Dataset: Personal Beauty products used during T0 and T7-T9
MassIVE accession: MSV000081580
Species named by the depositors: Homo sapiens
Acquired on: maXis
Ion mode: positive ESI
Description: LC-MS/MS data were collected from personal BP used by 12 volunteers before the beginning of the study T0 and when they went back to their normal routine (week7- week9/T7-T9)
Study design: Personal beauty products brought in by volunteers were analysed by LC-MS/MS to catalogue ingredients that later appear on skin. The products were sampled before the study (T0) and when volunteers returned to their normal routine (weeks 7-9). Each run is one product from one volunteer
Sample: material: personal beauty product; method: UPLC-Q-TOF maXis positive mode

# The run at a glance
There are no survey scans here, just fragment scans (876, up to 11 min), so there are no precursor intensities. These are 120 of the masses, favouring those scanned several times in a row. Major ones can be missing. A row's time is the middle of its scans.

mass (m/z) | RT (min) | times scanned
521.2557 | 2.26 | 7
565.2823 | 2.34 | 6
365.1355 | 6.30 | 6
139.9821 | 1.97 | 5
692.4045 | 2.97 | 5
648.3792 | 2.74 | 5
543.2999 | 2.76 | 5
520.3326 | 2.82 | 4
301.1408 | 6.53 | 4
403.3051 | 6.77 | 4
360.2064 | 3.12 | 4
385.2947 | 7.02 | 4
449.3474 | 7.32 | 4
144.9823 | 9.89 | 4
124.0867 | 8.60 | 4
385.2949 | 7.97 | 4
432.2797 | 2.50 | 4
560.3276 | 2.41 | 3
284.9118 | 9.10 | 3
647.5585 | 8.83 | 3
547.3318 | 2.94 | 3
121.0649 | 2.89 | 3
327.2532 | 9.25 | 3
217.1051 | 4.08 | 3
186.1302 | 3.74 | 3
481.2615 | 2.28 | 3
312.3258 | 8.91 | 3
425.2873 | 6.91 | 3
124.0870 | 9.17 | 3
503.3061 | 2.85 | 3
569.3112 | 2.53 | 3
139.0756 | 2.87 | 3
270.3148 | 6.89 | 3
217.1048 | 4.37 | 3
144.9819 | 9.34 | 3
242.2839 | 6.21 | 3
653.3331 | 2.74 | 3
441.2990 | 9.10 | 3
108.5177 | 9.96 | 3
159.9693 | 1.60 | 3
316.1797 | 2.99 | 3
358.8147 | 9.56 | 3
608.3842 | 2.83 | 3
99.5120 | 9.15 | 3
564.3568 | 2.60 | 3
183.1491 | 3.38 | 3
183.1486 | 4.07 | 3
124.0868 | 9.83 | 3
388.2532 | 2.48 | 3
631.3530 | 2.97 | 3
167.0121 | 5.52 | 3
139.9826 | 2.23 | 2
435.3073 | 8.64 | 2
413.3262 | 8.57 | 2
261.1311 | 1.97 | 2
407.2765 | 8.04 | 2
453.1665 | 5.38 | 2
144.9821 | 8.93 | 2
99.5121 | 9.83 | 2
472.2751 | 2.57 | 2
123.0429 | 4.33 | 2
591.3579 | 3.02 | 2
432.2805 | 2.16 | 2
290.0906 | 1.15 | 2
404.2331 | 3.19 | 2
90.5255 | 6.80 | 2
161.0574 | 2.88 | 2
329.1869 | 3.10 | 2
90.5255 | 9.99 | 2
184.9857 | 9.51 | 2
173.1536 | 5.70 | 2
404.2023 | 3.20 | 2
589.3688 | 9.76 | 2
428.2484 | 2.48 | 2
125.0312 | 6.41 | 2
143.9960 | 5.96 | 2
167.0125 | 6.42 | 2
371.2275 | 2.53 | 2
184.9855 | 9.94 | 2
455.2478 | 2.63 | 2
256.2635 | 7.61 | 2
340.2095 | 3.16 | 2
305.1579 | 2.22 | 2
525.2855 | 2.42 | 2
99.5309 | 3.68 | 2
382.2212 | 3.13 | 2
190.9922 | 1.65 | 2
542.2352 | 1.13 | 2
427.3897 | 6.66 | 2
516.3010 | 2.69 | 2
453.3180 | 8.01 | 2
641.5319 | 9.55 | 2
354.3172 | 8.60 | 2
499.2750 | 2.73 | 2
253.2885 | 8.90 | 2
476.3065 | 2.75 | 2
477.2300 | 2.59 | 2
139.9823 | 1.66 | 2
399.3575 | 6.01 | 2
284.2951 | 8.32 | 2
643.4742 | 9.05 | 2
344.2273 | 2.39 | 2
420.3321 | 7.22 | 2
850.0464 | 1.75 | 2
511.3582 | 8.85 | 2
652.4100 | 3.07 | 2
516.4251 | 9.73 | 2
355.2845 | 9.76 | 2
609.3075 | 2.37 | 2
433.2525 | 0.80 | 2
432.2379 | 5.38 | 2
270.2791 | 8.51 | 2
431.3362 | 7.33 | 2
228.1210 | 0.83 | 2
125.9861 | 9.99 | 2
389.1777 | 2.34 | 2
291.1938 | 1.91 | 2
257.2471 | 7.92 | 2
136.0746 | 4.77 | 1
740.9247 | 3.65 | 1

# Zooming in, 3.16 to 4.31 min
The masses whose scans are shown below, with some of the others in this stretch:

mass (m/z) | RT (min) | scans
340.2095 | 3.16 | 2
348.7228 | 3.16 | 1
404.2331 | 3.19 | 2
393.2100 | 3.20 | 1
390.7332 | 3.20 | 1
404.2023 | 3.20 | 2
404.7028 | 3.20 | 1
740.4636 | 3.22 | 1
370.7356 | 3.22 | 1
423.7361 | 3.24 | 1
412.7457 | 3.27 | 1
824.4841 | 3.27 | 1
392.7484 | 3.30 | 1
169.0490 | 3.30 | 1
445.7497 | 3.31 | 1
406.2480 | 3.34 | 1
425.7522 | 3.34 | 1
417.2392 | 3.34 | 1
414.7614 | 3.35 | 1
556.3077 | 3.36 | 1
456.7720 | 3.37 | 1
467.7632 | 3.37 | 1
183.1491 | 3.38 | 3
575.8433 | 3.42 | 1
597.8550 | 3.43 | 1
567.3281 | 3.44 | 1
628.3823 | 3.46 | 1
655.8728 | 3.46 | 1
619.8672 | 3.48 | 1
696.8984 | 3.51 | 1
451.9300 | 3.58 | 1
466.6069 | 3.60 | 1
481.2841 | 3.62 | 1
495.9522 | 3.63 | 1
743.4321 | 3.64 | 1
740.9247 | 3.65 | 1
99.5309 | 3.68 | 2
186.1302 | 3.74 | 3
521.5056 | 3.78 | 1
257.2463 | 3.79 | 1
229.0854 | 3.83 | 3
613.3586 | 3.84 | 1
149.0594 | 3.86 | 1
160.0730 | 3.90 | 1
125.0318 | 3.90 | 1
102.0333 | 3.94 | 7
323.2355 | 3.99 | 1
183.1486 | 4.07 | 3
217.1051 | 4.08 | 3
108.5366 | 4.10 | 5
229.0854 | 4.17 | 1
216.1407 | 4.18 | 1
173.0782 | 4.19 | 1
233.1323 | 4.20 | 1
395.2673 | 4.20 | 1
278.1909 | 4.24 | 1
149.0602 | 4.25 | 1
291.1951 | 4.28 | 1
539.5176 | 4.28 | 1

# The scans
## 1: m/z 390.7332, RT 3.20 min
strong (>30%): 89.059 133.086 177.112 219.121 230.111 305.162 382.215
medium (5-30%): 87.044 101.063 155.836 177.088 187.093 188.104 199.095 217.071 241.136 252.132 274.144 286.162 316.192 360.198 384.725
Small ions: 89.059 C4H9O2+, 87.044 C4H7O2+.

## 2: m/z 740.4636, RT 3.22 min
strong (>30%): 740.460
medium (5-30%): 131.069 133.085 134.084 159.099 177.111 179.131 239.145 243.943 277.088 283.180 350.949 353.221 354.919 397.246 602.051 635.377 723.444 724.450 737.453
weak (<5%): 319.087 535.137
Best ion formula, uncertain: C32H70NO17+.

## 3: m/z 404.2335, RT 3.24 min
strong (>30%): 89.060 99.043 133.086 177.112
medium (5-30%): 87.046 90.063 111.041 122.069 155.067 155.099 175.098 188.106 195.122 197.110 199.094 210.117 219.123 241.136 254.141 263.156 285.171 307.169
Small ions: 89.060 C4H9O2+.

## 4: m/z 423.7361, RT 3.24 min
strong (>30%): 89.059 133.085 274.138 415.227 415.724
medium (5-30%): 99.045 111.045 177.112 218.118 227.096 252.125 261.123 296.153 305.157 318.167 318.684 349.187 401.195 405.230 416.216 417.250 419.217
Small ions: 111.045 C6H7O2+, 99.045 C5H7O2+, 89.059 C4H9O2+.

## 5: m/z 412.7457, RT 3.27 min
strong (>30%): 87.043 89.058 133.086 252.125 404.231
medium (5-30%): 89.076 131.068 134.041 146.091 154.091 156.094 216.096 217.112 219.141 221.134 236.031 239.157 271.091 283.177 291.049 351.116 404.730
Small ions: 146.091 C5H12N3O2+, 89.058 C4H9O2+, 87.043 C4H7O2+.

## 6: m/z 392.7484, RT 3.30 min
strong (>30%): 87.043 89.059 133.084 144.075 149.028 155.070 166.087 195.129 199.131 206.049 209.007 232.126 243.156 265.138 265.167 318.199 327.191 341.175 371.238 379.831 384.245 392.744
Small ions: 89.059 C4H9O2+, 87.043 C4H7O2+.

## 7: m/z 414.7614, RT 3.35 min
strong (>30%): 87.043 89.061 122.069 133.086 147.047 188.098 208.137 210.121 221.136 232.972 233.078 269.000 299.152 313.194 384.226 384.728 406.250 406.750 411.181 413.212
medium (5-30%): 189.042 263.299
Small ions: 89.061 C4H9O2+, 87.043 C4H7O2+.

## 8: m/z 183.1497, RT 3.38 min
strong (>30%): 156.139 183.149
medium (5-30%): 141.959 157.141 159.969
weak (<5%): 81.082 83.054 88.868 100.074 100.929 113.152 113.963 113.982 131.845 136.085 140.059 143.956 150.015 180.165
Likely formula C10H18N2O ([M+H]+, ion C10H19N2O+). A better scan would help confirm this.
Annotated peaks: 183.149 C10H19N2O+ precursor | 156.139 C9H18NO+ (loss of HCN)

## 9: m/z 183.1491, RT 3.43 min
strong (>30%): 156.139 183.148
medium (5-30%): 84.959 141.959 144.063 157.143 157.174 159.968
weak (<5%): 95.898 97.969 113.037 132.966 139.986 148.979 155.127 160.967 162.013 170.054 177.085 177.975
Likely formula C10H18N2O ([M+H]+, ion C10H19N2O+). A better scan would help confirm this.
Annotated peaks: 183.148 C10H19N2O+ precursor | 156.139 C9H18NO+ (loss of HCN)

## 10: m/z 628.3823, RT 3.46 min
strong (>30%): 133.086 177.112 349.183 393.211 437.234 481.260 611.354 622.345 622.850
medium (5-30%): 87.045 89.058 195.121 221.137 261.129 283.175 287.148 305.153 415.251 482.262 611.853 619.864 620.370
Losses from the precursor: NH3 to 611.354. Small ions: 89.058 C4H9O2+, 87.045 C4H7O2+.

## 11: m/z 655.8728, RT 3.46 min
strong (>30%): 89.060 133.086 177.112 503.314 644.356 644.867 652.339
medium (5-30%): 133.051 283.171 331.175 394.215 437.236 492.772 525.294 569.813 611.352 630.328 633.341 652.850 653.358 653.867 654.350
Small ions: 89.060 C4H9O2+.

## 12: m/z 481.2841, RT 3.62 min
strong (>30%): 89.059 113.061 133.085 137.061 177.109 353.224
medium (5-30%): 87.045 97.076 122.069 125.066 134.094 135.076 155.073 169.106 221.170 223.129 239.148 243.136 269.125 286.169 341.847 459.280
Small ions: 113.061 C6H9O2+, 97.076 C5H9N2+, 89.059 C4H9O2+, 87.045 C4H7O2+.

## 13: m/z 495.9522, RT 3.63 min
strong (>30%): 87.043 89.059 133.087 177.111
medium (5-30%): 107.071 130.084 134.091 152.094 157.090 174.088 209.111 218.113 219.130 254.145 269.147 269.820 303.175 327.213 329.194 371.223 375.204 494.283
Small ions: 89.059 C4H9O2+, 87.043 C4H7O2+.

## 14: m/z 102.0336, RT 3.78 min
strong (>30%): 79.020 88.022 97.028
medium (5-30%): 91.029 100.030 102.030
Best ion formula, uncertain: C7H4N+. Another ion of the same compound would help confirm this. Some main peaks are unassigned, so the spectrum may be mixed.

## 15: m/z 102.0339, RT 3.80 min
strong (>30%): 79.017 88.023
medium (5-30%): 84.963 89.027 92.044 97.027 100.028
Best ion formula, uncertain: C7H4N+. Another ion of the same compound would help confirm this. Some main peaks are unassigned, so the spectrum may be mixed.

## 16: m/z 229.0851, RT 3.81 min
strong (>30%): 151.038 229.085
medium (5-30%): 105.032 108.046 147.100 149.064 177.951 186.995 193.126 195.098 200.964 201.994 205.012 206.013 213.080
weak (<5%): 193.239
Best ion formula, uncertain: C14H13O3+. A better scan would help confirm this. Some main peaks are unassigned, so the spectrum may be mixed.

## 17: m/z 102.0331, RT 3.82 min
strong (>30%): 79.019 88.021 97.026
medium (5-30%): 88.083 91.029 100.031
Best ion formula, uncertain: C7H4N+. Another ion of the same compound would help confirm this. Some main peaks are unassigned, so the spectrum may be mixed.

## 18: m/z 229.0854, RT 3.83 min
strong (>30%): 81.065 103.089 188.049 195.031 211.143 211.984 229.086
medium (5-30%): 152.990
Best ion formula, uncertain: C14H13O3+. A better scan would help confirm this. Some main peaks are unassigned, so the spectrum may be mixed.

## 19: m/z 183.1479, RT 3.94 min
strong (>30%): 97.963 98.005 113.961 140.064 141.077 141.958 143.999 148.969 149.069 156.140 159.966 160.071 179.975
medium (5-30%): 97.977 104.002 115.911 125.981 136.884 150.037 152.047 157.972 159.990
Composition C10H19N2O+; not identified further. A better scan would help confirm this. Some main peaks are unassigned, so the spectrum may be mixed.

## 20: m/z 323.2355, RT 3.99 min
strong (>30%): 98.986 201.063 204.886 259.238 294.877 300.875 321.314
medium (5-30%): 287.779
Best ion formula, uncertain: C16H36O4P+. Some main peaks are unassigned, so the spectrum may be mixed.

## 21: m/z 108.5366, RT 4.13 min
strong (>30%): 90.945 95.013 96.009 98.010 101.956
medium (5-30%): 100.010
Not annotated.

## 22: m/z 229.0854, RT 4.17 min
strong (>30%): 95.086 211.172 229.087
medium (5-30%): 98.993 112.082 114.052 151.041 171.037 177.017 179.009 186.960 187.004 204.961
Best ion formula, uncertain: C14H13O3+. A better scan would help confirm this. Some main peaks are unassigned, so the spectrum may be mixed.

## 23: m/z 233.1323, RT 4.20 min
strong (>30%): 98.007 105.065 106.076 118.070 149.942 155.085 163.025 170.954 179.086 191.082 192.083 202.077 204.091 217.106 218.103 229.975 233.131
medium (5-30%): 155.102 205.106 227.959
Best ion formula, uncertain: C18H17+. May be an in-source fragment. Some main peaks are unassigned, so the spectrum may be mixed.

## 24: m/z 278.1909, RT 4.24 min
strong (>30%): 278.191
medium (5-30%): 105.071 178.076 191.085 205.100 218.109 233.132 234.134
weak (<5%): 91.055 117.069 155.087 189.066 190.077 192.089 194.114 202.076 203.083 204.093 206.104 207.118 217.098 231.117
Composition C20H24N+; not identified further. Likely class: Dibenzocycloheptenes.
Annotated peaks: 278.191 C20H24N+ precursor | 233.132 C18H17+ (loss of C2H7N) | 207.118 C16H15+ (loss of C4H9N) | 205.100 C16H13+ (loss of C4H11N) | 191.085 C15H11+ (loss of C5H13N) | 117.069 C9H9+ (loss of C11H15N) | 105.071 C8H9+ (loss of C12H15N) | 91.055 C7H7+ (loss of C13H17N)

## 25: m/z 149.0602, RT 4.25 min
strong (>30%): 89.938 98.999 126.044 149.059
Best ion formula, uncertain: C9H9O2+. Another ion of the same compound would help confirm this.

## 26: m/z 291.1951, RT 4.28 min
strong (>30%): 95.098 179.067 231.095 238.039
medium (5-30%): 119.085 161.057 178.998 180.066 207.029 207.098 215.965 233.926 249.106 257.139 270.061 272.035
Best ion formula, uncertain: C18H27O3+. A better scan would help confirm this. Some main peaks are unassigned, so the spectrum may be mixed.

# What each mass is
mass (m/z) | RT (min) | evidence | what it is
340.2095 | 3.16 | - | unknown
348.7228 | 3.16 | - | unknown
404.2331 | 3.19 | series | probably an ethoxylated polymer, in a series with steps of C2H4O
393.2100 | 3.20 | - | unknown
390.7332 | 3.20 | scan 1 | unknown
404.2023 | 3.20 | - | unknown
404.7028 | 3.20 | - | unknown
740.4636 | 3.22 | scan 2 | tentatively C32H70NO17+, in a PEG-type series, so probably a contaminant
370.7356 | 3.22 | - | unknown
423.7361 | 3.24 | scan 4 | unknown
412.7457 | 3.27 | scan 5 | unknown
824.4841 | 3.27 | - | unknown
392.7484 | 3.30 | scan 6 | unknown
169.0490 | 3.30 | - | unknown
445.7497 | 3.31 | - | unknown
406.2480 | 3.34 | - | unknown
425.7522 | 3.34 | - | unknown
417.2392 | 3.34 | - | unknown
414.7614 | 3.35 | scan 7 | unknown
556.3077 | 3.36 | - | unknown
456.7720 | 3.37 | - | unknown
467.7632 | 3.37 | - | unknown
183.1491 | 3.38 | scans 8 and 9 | probably C10H18N2O [M+H]+
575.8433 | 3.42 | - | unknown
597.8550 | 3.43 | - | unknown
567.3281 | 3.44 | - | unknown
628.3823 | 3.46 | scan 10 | unknown
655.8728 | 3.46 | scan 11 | unknown
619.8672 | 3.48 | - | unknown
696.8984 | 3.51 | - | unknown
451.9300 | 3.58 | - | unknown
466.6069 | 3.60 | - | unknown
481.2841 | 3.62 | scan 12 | unknown
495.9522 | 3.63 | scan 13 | unknown
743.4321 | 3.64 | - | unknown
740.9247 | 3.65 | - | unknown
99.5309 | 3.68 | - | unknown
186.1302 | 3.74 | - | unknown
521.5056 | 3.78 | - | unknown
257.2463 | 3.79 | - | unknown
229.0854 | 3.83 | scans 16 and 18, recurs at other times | tentatively C14H13O3+ (the spectrum may be mixed) (perhaps background, or a peak's tail)
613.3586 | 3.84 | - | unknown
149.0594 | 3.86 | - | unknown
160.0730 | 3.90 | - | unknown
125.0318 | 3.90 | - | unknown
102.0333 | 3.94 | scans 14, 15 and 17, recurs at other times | tentatively C7H4N+ (the spectrum may be mixed) (perhaps background, or a peak's tail)
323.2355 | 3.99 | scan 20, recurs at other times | tentatively C16H36O4P+ (the spectrum may be mixed) (perhaps background, or a peak's tail)
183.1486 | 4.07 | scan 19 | probably C10H19N2O+ (the spectrum may be mixed)
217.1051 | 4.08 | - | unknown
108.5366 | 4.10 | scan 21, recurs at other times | unknown (perhaps background, or a peak's tail)
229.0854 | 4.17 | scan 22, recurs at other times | tentatively C14H13O3+ (the spectrum may be mixed) (perhaps background, or a peak's tail)
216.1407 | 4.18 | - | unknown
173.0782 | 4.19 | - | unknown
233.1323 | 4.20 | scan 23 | tentatively C18H17+ (the spectrum may be mixed)
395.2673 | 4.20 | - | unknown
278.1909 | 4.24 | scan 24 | C20H24N+
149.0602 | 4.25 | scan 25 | tentatively C9H9O2+
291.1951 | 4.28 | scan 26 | tentatively C18H27O3+ (the spectrum may be mixed)
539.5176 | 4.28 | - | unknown